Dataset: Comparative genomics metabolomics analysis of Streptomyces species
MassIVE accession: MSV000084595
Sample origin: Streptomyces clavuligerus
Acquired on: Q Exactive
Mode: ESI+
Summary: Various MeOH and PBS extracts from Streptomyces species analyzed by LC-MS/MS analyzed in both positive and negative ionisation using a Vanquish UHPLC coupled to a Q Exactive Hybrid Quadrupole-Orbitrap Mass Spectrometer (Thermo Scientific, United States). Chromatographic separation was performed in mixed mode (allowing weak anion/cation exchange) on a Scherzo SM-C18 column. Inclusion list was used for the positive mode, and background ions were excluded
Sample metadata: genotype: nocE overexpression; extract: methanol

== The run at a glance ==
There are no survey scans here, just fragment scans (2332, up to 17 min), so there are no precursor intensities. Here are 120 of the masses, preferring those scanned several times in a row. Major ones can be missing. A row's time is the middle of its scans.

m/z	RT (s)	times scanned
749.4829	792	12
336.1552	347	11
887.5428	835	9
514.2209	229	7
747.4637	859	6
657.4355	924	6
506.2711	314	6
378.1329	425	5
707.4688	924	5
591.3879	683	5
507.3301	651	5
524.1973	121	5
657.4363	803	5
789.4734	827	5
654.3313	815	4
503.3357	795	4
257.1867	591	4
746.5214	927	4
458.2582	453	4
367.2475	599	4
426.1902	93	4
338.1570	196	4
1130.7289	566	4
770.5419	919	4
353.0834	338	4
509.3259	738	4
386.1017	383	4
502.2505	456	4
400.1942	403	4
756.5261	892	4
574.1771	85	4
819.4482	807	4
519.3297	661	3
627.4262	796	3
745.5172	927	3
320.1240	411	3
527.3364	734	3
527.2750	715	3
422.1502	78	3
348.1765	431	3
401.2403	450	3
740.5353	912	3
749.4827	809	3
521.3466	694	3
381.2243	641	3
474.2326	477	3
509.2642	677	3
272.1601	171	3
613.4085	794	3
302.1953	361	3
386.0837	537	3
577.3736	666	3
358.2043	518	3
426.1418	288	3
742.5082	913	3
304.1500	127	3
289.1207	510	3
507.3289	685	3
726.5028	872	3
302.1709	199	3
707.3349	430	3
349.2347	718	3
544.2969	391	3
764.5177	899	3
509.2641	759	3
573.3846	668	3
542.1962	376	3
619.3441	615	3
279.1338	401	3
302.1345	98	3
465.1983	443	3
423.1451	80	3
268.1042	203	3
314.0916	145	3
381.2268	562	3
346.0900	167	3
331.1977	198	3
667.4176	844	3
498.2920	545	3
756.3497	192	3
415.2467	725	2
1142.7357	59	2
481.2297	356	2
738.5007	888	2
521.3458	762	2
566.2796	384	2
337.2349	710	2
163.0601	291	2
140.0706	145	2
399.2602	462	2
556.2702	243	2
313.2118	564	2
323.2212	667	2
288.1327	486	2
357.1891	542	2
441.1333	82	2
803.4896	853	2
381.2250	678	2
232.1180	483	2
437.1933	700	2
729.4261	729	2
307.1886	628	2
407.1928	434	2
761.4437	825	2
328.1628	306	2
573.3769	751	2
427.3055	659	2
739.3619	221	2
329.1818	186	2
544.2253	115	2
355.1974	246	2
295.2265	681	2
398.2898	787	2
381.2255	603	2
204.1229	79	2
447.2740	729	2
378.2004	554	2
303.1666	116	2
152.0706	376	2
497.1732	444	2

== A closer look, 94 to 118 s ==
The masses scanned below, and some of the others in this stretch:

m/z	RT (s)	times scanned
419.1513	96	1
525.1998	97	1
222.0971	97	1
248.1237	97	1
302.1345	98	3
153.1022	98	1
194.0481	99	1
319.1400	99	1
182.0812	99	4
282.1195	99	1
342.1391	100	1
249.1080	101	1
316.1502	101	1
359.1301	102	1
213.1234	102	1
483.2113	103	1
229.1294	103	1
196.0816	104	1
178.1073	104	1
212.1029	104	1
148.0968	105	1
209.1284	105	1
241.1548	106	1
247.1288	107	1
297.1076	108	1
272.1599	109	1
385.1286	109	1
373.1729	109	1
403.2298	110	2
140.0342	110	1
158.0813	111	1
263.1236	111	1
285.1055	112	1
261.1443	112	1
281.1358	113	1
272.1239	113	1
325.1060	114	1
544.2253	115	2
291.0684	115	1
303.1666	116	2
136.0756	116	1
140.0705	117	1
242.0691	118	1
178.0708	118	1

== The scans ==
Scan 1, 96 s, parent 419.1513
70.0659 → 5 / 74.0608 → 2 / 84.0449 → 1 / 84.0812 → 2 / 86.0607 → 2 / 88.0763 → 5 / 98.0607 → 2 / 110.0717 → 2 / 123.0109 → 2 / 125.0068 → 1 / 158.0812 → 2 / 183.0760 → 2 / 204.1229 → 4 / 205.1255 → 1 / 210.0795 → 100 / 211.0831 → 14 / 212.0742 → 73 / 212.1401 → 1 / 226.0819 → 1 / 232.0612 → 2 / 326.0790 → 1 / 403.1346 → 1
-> Ion formula C14H31N2O8S2+; adduct and structure open. Class: Oxazinanes.
Fragment ions: m/z 70.0659 C4H8N+; m/z 88.0763 C4H10NO+; m/z 210.0795 C7H16NO4S+; m/z 212.0742 C10H14NO2S+

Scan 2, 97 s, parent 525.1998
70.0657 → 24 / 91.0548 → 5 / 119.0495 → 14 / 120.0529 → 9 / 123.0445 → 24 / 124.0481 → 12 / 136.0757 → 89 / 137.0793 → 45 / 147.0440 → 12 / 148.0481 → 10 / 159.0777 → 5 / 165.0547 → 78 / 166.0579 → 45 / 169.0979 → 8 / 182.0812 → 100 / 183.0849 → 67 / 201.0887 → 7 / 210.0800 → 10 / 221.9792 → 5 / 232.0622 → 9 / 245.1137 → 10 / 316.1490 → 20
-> Fragments with one fitting formula: 169.0979 C8H13N2O2+, 136.0757 C8H10NO+, 123.0445 C7H7O2+, 70.0657 C4H8N+.

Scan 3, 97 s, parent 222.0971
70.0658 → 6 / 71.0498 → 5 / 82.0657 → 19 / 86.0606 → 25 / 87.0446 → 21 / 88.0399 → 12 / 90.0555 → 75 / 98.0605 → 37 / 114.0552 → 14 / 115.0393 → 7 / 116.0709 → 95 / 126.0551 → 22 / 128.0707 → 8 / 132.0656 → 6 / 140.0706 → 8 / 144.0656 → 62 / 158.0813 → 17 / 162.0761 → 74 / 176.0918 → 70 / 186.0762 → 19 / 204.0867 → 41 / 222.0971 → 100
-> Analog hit: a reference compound | O=C(O)CC(NCC(O)C(O)CO)C(=O)O | [M+H]+ | delta -15.9949 | -O. So [M+H]+ of C8H15NO6. The formula is firmer than the structure.
Fragment ions: m/z 71.0498 C4H7O+; m/z 86.0606 C4H8NO+; m/z 87.0446 C4H7O2+; m/z 88.0399 C3H6NO2+; m/z 98.0605 C5H8NO+; m/z 114.0552 C5H8NO2+; m/z 116.0709 C5H10NO2+; m/z 126.0551 C6H8NO2+; m/z 132.0656 C5H10NO3+; m/z 140.0706 C7H10NO2+; m/z 144.0656 C6H10NO3+; m/z 158.0813 C7H12NO3+; m/z 162.0761 C6H12NO4+; m/z 176.0918 C7H14NO4+; m/z 186.0762 C8H12NO4+; m/z 204.0867 C8H14NO5+; m/z 222.0971 C8H16NO6+ precursor

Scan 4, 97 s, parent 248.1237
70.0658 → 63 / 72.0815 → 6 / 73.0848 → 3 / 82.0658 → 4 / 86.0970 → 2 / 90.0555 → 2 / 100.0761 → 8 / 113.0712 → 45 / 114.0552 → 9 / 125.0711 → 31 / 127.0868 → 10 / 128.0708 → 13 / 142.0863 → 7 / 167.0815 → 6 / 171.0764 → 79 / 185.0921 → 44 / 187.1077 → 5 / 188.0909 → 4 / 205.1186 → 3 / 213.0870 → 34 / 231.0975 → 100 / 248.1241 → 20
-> Tentatively CC(NC(CCCNC(N)=O)C(=O)O)C(=O)O or a related isomer (C9H17N3O5, [M+H]+). Class: Carboxylic acids and derivatives.
Fragment ions: m/z 70.0658 C4H8N+; m/z 72.0815 C4H10N+; m/z 82.0658 C5H8N+; m/z 100.0761 C5H10NO+; m/z 113.0712 C5H9N2O+; m/z 114.0552 C5H8NO2+; m/z 125.0711 C6H9N2O+; m/z 127.0868 C6H11N2O+; m/z 128.0708 C6H10NO2+; m/z 142.0863 C7H12NO2+; m/z 167.0815 C8H11N2O2+; m/z 171.0764 C7H11N2O3+; m/z 185.0921 C8H13N2O3+; m/z 187.1077 C8H15N2O3+; m/z 213.0870 C9H13N2O4+; m/z 231.0975 C9H15N2O5+; m/z 248.1241 C9H18N3O5+ precursor

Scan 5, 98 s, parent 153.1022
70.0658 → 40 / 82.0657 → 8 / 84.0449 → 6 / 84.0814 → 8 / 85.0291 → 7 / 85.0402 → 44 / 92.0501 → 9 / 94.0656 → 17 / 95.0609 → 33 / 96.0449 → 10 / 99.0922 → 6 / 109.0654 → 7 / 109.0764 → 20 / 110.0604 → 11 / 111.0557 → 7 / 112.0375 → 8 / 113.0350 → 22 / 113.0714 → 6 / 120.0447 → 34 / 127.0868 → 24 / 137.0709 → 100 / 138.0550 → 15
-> Ion formula C8H13N2O+; adduct and structure open.
Fragment ions: m/z 70.0658 C4H8N+; m/z 82.0657 C5H8N+; m/z 84.0449 C4H6NO+; m/z 84.0814 C5H10N+; m/z 85.0402 C3H5N2O+; m/z 92.0501 C6H6N+; m/z 94.0656 C6H8N+; m/z 95.0609 C5H7N2+; m/z 96.0449 C5H6NO+; m/z 99.0922 C5H11N2+; m/z 109.0654 C7H9O+; m/z 109.0764 C6H9N2+; m/z 110.0604 C6H8NO+; m/z 111.0557 C5H7N2O+; m/z 113.0714 C5H9N2O+; m/z 127.0868 C6H11N2O+; m/z 137.0709 C7H9N2O+

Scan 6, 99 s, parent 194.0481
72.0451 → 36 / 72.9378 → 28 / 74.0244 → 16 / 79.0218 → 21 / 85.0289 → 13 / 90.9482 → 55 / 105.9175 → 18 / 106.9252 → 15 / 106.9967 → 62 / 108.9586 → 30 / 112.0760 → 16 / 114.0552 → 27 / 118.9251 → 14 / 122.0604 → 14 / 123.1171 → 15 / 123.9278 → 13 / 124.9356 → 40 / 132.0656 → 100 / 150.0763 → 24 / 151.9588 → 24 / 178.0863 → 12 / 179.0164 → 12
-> Fragments with one fitting formula: 132.0656 C5H10NO3+, 114.0552 C5H8NO2+, 112.0760 C6H10NO+, 85.0289 C4H5O2+.

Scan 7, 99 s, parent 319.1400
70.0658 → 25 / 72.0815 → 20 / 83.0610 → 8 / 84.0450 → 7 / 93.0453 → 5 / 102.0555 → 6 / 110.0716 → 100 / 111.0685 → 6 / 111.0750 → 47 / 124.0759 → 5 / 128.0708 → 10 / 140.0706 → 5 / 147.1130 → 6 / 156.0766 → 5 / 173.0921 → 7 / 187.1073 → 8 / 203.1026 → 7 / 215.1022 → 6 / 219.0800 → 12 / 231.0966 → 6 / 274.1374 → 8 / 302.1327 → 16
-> Tentatively histidyltyrosine, NC(Cc1cnc[nH]1)C(=O)NC(Cc1ccc(O)cc1)C(=O)O or a related isomer (C15H18N4O4, [M+H]+). Class: Carboxylic acids and derivatives.
Fragment ions: m/z 70.0658 C4H8N+; m/z 72.0815 C4H10N+; m/z 83.0610 C4H7N2+; m/z 84.0450 C4H6NO+; m/z 93.0453 C5H5N2+; m/z 102.0555 C4H8NO2+; m/z 110.0716 C5H8N3+; m/z 124.0759 C7H10NO+; m/z 128.0708 C6H10NO2+; m/z 140.0706 C7H10NO2+; m/z 156.0766 C6H10N3O2+; m/z 173.0921 C7H13N2O3+; m/z 187.1073 C8H15N2O3+; m/z 203.1026 C8H15N2O4+; m/z 215.1022 C9H15N2O4+; m/z 219.0800 C14H9N3+•

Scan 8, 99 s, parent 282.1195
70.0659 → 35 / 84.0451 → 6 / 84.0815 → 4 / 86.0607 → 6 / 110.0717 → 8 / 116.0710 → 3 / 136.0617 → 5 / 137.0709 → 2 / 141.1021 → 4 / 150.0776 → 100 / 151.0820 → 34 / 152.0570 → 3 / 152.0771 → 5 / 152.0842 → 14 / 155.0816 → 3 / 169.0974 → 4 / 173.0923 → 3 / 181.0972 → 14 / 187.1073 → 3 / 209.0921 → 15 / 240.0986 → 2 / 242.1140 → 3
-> Ion formula C11H16N5O4+; adduct and structure open. Class: Purine nucleosides.
Fragment ions: m/z 70.0659 C4H8N+; m/z 84.0451 C4H6NO+; m/z 84.0815 C5H10N+; m/z 86.0607 C4H8NO+; m/z 110.0717 C5H8N3+; m/z 136.0617 C5H6N5+; m/z 150.0776 C6H8N5+; m/z 169.0974 C8H13N2O2+; m/z 181.0972 C9H13N2O2+; m/z 209.0921 C10H13N2O3+

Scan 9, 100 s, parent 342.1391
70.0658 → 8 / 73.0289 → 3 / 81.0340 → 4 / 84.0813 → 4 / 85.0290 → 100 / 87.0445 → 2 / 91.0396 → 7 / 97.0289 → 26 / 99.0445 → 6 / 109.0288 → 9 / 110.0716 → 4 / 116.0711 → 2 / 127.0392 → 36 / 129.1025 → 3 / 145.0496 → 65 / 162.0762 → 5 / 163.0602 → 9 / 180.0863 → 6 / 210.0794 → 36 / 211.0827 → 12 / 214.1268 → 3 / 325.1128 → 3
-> Ion C12H24NO10+, likely [M+NH4]+ of C12H20O10; structure open.
Fragment ions: m/z 85.0290 C4H5O2+; m/z 91.0396 C3H7O3+; m/z 97.0289 C5H5O2+; m/z 99.0445 C5H7O2+; m/z 109.0288 C6H5O2+; m/z 127.0392 C6H7O3+; m/z 145.0496 C6H9O4+; m/z 162.0762 C6H12NO4+; m/z 163.0602 C6H11O5+; m/z 180.0863 C6H14NO5+
Possible structures for C12H20O10 [M+NH4]+ (probability): 0.05 OCC1OC(OC2(CO)OC3COC2C3O)C(O)C(O)C1O; 0.05 OCC1OC(OC2C3COC(O3)C(O)C2O)C(O)C(O)C1O; 0.04 OCC1OC2OC3C(OC(CO)C(O)C3O)OC2C(O)C1O; 0.86 something else

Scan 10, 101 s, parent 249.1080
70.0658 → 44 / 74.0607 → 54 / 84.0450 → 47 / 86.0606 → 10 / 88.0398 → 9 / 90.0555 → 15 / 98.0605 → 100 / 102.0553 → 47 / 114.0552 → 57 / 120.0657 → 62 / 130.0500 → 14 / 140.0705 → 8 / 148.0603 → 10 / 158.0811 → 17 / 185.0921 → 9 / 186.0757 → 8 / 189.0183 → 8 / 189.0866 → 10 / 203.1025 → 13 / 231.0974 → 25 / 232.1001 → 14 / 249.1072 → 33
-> Ion C9H17N2O6+, likely [M+H]+ of C9H16N2O6; structure open. Class: Carboxylic acids and derivatives.
Fragment ions: m/z 70.0658 C4H8N+; m/z 74.0607 C3H8NO+; m/z 84.0450 C4H6NO+; m/z 86.0606 C4H8NO+; m/z 88.0398 C3H6NO2+; m/z 90.0555 C3H8NO2+; m/z 98.0605 C5H8NO+; m/z 102.0553 C4H8NO2+; m/z 114.0552 C5H8NO2+; m/z 120.0657 C4H10NO3+; m/z 130.0500 C5H8NO3+; m/z 140.0705 C7H10NO2+; m/z 148.0603 C5H10NO4+; m/z 158.0811 C7H12NO3+; m/z 185.0921 C8H13N2O3+; m/z 186.0757 C8H12NO4+; m/z 189.0866 C7H13N2O4+; m/z 203.1025 C8H15N2O4+; m/z 231.0974 C9H15N2O5+; m/z 249.1072 C9H17N2O6+ precursor

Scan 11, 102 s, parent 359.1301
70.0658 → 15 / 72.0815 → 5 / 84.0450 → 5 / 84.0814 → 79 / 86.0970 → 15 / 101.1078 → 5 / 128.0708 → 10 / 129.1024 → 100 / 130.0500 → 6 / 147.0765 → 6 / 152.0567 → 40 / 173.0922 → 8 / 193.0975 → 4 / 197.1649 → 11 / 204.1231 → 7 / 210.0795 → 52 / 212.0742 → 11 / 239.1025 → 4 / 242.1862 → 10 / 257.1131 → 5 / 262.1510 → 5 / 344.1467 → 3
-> Fragments with one fitting formula: 147.0765 C5H11N2O3+, 130.0500 C5H8NO3+, 129.1024 C6H13N2O+, 128.0708 C6H10NO2+, 86.0970 C5H12N+, 84.0814 C5H10N+. Tentative formulas, best first: C12H27N2O6S2+, score 0.41.

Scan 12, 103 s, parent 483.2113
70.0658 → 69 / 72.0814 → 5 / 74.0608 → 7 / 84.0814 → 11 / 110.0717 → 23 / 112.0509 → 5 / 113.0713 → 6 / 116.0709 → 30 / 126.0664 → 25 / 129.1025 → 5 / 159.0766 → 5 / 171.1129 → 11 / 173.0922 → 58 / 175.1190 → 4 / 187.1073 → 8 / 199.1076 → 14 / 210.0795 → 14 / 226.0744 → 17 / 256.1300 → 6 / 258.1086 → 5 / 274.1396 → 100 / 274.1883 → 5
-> Fragments with one fitting formula: 173.0922 C7H13N2O3+, 171.1129 C8H15N2O2+, 159.0766 C6H11N2O3+, 126.0664 C5H8N3O+, 116.0709 C5H10NO2+, 113.0713 C5H9N2O+, 110.0717 C5H8N3+.

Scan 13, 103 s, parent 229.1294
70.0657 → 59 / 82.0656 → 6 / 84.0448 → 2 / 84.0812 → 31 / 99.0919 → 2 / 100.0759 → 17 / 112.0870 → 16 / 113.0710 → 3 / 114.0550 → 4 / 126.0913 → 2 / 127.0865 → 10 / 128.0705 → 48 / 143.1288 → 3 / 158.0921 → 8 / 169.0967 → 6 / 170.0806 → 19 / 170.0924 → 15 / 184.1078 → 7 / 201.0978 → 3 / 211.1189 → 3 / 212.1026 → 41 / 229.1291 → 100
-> Ion C9H17N4O3+, likely [M+H]+ of C9H16N4O3; structure open. Class: Carboxylic acids and derivatives.
Fragment ions: m/z 70.0657 C4H8N+; m/z 82.0656 C5H8N+; m/z 84.0812 C5H10N+; m/z 100.0759 C5H10NO+; m/z 112.0870 C5H10N3+; m/z 113.0710 C5H9N2O+; m/z 114.0550 C5H8NO2+; m/z 127.0865 C6H11N2O+; m/z 128.0705 C6H10NO2+; m/z 143.1288 C6H15N4+; m/z 158.0921 C6H12N3O2+; m/z 169.0967 C8H13N2O2+; m/z 170.0806 C8H12NO3+; m/z 170.0924 C7H12N3O2+; m/z 184.1078 C8H14N3O2+; m/z 201.0978 C7H13N4O3+; m/z 211.1189 C9H15N4O2+; m/z 212.1026 C9H14N3O3+; m/z 229.1291 C9H17N4O3+ precursor

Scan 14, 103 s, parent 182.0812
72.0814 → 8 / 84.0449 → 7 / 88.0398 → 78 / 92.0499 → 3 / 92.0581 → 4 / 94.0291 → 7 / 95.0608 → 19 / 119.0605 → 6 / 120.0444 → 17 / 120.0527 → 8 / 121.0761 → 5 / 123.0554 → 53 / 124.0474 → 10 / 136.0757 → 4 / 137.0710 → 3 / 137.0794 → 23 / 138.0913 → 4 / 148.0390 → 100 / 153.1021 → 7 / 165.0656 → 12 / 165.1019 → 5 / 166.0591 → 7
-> Ion C9H12NO3+, likely [M+H]+ of C9H11NO3; structure open.
Fragment ions: m/z 84.0449 C4H6NO+; m/z 88.0398 C3H6NO2+; m/z 94.0291 C5H4NO+; m/z 120.0444 C7H6NO+; m/z 138.0913 C8H12NO+; m/z 148.0390 C8H6NO2+
Possible structures for C9H11NO3 [M+H]+ (probability): 0.14 Tyrosine, NC(Cc1ccc(O)cc1)C(=O)O; 0.86 something else

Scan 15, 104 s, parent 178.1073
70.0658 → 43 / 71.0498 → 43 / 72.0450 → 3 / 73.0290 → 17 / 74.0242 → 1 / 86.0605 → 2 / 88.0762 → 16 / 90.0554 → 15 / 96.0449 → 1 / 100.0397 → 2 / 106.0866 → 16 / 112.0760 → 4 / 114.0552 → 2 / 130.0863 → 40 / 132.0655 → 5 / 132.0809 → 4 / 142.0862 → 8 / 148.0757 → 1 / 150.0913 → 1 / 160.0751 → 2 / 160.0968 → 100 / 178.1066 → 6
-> Ion C7H16NO4+, likely [M+H]+ of C7H15NO4; structure open.
Fragment ions: m/z 70.0658 C4H8N+; m/z 71.0498 C4H7O+; m/z 73.0290 C3H5O2+; m/z 88.0762 C4H10NO+; m/z 90.0554 C3H8NO2+; m/z 106.0866 C4H12NO2+; m/z 130.0863 C6H12NO2+; m/z 132.0655 C5H10NO3+; m/z 142.0862 C7H12NO2+; m/z 160.0968 C7H14NO3+; m/z 178.1066 C7H16NO4+ precursor

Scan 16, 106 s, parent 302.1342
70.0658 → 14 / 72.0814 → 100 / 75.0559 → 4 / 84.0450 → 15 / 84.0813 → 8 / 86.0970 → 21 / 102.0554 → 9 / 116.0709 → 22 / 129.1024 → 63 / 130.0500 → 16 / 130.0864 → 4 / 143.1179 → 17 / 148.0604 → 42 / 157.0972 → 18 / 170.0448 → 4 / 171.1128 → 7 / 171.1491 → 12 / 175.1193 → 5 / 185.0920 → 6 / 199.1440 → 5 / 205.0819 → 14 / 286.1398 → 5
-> Ion C12H20N3O6+, likely [M+H]+ of C12H19N3O6; structure open.
Fragment ions: m/z 70.0658 C4H8N+; m/z 72.0814 C4H10N+; m/z 84.0450 C4H6NO+; m/z 84.0813 C5H10N+; m/z 86.0970 C5H12N+; m/z 102.0554 C4H8NO2+; m/z 116.0709 C5H10NO2+; m/z 129.1024 C6H13N2O+; m/z 130.0500 C5H8NO3+; m/z 143.1179 C7H15N2O+; m/z 148.0604 C5H10NO4+; m/z 157.0972 C7H13N2O2+; m/z 170.0448 C7H8NO4+; m/z 171.1128 C8H15N2O2+; m/z 171.1491 C9H19N2O+; m/z 185.0920 C8H13N2O3+; m/z 199.1440 C10H19N2O2+; m/z 205.0819 C7H13N2O5+

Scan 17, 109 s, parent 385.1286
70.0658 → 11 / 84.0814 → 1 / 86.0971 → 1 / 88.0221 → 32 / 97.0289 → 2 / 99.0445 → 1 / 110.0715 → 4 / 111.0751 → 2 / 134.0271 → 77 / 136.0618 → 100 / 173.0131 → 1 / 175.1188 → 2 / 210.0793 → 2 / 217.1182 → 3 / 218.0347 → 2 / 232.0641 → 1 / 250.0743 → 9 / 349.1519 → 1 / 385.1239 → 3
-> [M+H]+, C14H20N6O5S, Nc1ncnc2c1ncn2C1OC(CSCCC(N)C(=O)O)C(O)C1O, S-adenosylhomocysteine [level 2].
Fragment ions: m/z 88.0221 C3H6NS+; m/z 97.0289 C5H5O2+; m/z 99.0445 C5H7O2+; m/z 134.0271 C4H8NO2S+ from *SCCC(N)C(=O)O; m/z 136.0618 C5H6N5+ protonated adenine; m/z 232.0641 C9H14NO4S+; m/z 250.0743 C9H16NO5S+ from *C1OC(CSCCC(N)C(=O)O)C(O)C1O

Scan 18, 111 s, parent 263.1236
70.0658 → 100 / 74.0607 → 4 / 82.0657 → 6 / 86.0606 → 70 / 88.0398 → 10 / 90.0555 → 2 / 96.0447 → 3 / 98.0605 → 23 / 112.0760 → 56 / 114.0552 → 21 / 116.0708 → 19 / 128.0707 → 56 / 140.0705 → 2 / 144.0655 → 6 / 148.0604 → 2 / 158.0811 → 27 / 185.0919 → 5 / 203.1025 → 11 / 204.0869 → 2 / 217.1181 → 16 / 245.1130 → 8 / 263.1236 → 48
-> Ion C10H19N2O6+, likely [M+H]+ of C10H18N2O6; structure open. Class: Carboxylic acids and derivatives.
Fragment ions: m/z 70.0658 C4H8N+; m/z 74.0607 C3H8NO+; m/z 82.0657 C5H8N+; m/z 86.0606 C4H8NO+; m/z 88.0398 C3H6NO2+; m/z 98.0605 C5H8NO+; m/z 112.0760 C6H10NO+; m/z 114.0552 C5H8NO2+; m/z 116.0708 C5H10NO2+; m/z 128.0707 C6H10NO2+; m/z 144.0655 C6H10NO3+; m/z 158.0811 C7H12NO3+; m/z 185.0919 C8H13N2O3+; m/z 203.1025 C8H15N2O4+; m/z 217.1181 C9H17N2O4+; m/z 245.1130 C10H17N2O5+; m/z 263.1236 C10H19N2O6+ precursor

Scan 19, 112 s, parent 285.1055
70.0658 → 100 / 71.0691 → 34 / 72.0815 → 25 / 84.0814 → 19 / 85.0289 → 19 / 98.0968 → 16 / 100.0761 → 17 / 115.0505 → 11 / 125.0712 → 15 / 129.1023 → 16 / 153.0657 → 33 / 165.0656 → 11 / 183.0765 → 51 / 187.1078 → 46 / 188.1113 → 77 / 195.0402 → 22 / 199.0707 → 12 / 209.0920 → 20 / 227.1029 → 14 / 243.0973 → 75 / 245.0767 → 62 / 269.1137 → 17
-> Elutes with scan 18, and the two masses fit one molecule, C10H18N2O6, as [M+H]+ there and [M+Na]+ here. The ion is then C10H18N2NaO6+.
Fragment ions: m/z 70.0658 C4H8N+; m/z 72.0815 C4H10N+; m/z 84.0814 C5H10N+; m/z 85.0289 C4H5O2+; m/z 98.0968 C6H12N+; m/z 100.0761 C5H10NO+; m/z 115.0505 C4H7N2O2+; m/z 125.0712 C6H9N2O+; m/z 129.1023 C6H13N2O+; m/z 153.0657 C7H9N2O2+; m/z 165.0656 C8H9N2O2+; m/z 183.0765 C8H11N2O3+; m/z 187.1078 C8H15N2O3+; m/z 199.0707 C8H11N2O4+; m/z 209.0920 C10H13N2O3+; m/z 227.1029 C10H15N2O4+; m/z 243.0973 C10H15N2O5+

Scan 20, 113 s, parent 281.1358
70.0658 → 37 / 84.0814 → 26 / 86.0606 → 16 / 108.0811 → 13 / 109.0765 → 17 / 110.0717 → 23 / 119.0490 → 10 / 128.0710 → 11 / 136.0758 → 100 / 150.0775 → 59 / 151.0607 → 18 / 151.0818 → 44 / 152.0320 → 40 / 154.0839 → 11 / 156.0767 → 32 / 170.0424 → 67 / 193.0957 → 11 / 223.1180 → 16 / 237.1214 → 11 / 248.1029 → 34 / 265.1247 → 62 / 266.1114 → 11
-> Fragments with one fitting formula: 156.0767 C6H10N3O2+, 151.0607 C5H11O5+, 150.0775 C6H8N5+, 136.0758 C8H10NO+, 128.0710 C6H10NO2+, 110.0717 C5H8N3+, 109.0765 C6H9N2+, 108.0811 C7H10N+, 86.0606 C4H8NO+.

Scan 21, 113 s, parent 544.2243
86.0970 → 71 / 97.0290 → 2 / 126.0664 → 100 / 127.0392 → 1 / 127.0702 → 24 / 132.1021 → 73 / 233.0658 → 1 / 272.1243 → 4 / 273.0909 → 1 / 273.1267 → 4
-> Fragments with one fitting formula: 132.1021 C6H14NO2+, 126.0664 C5H8N3O+, 86.0970 C5H12N+. Tentative formulas, best first: C22H34N5O11+, score 0.14.

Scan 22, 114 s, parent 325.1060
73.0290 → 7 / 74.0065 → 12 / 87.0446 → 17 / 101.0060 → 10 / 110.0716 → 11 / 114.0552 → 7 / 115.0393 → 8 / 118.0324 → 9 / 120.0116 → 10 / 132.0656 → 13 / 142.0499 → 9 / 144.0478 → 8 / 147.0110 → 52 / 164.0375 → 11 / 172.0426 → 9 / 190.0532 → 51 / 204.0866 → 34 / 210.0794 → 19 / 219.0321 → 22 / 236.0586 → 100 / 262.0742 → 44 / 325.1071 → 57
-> Ion C11H21N2O7S+, likely [M+H]+ of C11H20N2O7S; structure open. Class: Carboxylic acids and derivatives.
Fragment ions: m/z 73.0290 C3H5O2+; m/z 74.0065 C2H4NS+; m/z 87.0446 C4H7O2+; m/z 101.0060 C4H5OS+; m/z 114.0552 C5H8NO2+; m/z 115.0393 C5H7O3+; m/z 118.0324 C4H8NOS+; m/z 120.0116 C3H6NO2S+; m/z 132.0656 C5H10NO3+; m/z 142.0499 C6H8NO3+; m/z 144.0478 C6H10NOS+; m/z 147.0110 C5H7O3S+; m/z 164.0375 C5H10NO3S+; m/z 172.0426 C7H10NO2S+; m/z 190.0532 C7H12NO3S+; m/z 204.0866 C8H14NO5+; m/z 210.0794 C7H16NO4S+; m/z 219.0321 C8H11O5S+; m/z 236.0586 C8H14NO5S+; m/z 262.0742 C10H16NO5S+; m/z 325.1071 C11H21N2O7S+ precursor

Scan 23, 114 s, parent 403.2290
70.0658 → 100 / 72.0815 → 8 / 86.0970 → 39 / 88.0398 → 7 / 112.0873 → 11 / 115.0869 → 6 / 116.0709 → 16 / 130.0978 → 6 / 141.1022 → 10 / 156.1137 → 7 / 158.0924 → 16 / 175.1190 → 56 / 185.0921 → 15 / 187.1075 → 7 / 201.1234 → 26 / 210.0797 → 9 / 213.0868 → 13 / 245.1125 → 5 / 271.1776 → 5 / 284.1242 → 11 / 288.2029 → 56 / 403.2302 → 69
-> Tentatively aspartylleucylarginine, CC(C)CC(NC(=O)C(N)CC(=O)O)C(=O)NC(CCCN=C(N)N)C(=O)O or a related isomer (C16H30N6O6, [M+H]+). Class: Polypeptides.
Fragment ions: m/z 70.0658 C4H8N+; m/z 72.0815 C4H10N+; m/z 86.0970 C5H12N+; m/z 88.0398 C3H6NO2+; m/z 112.0873 C5H10N3+; m/z 115.0869 C5H11N2O+; m/z 116.0709 C5H10NO2+; m/z 130.0978 C5H12N3O+; m/z 141.1022 C7H13N2O+; m/z 156.1137 C7H14N3O+; m/z 158.0924 C6H12N3O2+; m/z 175.1190 C6H15N4O2+; m/z 185.0921 C8H13N2O3+; m/z 187.1075 C8H15N2O3+; m/z 201.1234 C9H17N2O3+; m/z 213.0868 C9H13N2O4+; m/z 271.1776 C12H23N4O3+; m/z 284.1242 C12H18N3O5+; m/z 288.2029 C12H26N5O3+; m/z 403.2302 C16H31N6O6+ precursor
Possible structures for C16H30N6O6 [M+H]+ (probability): 0.29 aspartylleucylarginine, CC(C)CC(NC(=O)C(N)CC(=O)O)C(=O)NC(CCCN=C(N)N)C(=O)O; 0.10 Asp-Ile-Arg, CCC(C)C(NC(=O)C(N)CC(=O)O)C(=O)NC(CCCN=C(N)N)C(=O)O; 0.61 something else

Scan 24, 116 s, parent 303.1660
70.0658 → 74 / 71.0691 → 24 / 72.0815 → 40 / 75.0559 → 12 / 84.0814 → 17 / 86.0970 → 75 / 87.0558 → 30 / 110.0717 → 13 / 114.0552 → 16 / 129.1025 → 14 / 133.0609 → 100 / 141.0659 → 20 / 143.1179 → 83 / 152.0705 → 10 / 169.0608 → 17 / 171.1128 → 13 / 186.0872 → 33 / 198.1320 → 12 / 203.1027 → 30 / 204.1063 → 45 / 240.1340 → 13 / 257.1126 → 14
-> Ion C12H23N4O5+, likely [M+H]+ of C12H22N4O5; structure open.
Fragment ions: m/z 70.0658 C4H8N+; m/z 72.0815 C4H10N+; m/z 75.0559 C2H7N2O+; m/z 84.0814 C5H10N+; m/z 86.0970 C5H12N+; m/z 87.0558 C3H7N2O+; m/z 110.0717 C5H8N3+; m/z 114.0552 C5H8NO2+; m/z 129.1025 C6H13N2O+; m/z 133.0609 C4H9N2O3+; m/z 141.0659 C6H9N2O2+; m/z 143.1179 C7H15N2O+; m/z 152.0705 C8H10NO2+; m/z 169.0608 C7H9N2O3+; m/z 171.1128 C8H15N2O2+; m/z 186.0872 C7H12N3O3+; m/z 203.1027 C8H15N2O4+; m/z 240.1340 C11H18N3O3+; m/z 257.1126 C11H17N2O5+

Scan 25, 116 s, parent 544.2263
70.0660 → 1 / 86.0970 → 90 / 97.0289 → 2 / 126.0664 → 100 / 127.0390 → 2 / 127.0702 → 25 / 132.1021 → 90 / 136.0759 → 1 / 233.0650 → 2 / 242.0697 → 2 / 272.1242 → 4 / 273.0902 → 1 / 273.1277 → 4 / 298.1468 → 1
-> Fragments with one fitting formula: 132.1021 C6H14NO2+, 126.0664 C5H8N3O+, 86.0970 C5H12N+. Tentative formulas, best first: C25H35N3NaO9+, score 0.26.

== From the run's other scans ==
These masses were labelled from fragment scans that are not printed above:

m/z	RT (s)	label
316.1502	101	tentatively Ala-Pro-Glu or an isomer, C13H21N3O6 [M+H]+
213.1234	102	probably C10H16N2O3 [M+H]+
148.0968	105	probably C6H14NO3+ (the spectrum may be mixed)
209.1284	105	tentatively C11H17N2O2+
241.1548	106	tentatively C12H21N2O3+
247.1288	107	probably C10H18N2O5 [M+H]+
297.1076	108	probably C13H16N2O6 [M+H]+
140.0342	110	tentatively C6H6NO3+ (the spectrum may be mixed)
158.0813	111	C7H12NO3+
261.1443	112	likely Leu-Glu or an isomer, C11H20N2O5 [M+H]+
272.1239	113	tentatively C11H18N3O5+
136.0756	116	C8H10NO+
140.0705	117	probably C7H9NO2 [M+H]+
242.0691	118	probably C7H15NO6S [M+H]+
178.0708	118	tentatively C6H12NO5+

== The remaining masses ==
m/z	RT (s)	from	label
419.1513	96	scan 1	C14H31N2O8S2+
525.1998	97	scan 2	not assigned
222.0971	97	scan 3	probably C8H15NO6 [M+H]+
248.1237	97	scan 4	tentatively CC(NC(CCCNC(N)=O)C(=O)O)C(=O)O or an isomer, C9H17N3O5 [M+H]+
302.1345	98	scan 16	probably C12H19N3O6 [M+H]+
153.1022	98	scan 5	C8H13N2O+
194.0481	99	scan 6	not assigned
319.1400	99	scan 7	tentatively histidyltyrosine or an isomer, C15H18N4O4 [M+H]+
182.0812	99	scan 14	probably C9H11NO3 [M+H]+
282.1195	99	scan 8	C11H16N5O4+
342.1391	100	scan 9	probably C12H20O10 [M+NH4]+
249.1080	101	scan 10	probably C9H16N2O6 [M+H]+
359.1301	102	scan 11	not assigned
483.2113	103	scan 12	not assigned
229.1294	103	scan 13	probably C9H16N4O3 [M+H]+
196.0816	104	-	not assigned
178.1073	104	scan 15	probably C7H15NO4 [M+H]+
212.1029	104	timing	probably [M+H-NH3]+ of the molecule that gives 229.1294 (C9H16N4O3)
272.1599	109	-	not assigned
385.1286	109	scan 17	putatively S-adenosylhomocysteine, C14H20N6O5S [M+H]+
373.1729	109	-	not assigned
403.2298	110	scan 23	tentatively aspartylleucylarginine or an isomer, C16H30N6O6 [M+H]+
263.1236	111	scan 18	probably C10H18N2O6 [M+H]+
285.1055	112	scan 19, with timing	probably [M+Na]+ of the molecule that gives 263.1236 (C10H18N2O6)
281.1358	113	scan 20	not assigned
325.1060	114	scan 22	probably C11H20N2O7S [M+H]+
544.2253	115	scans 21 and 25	not assigned
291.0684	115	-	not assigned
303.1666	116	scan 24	probably C12H22N4O5 [M+H]+

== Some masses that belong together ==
- At 103 s, 2 masses probably come from one molecule, C9H16N4O3: 229.1294 [M+H]+ and 212.1029 [M+H-NH3]+.
- At 111 s, 2 masses probably come from one molecule, C10H18N2O6: 263.1236 [M+H]+ and 285.1055 [M+Na]+.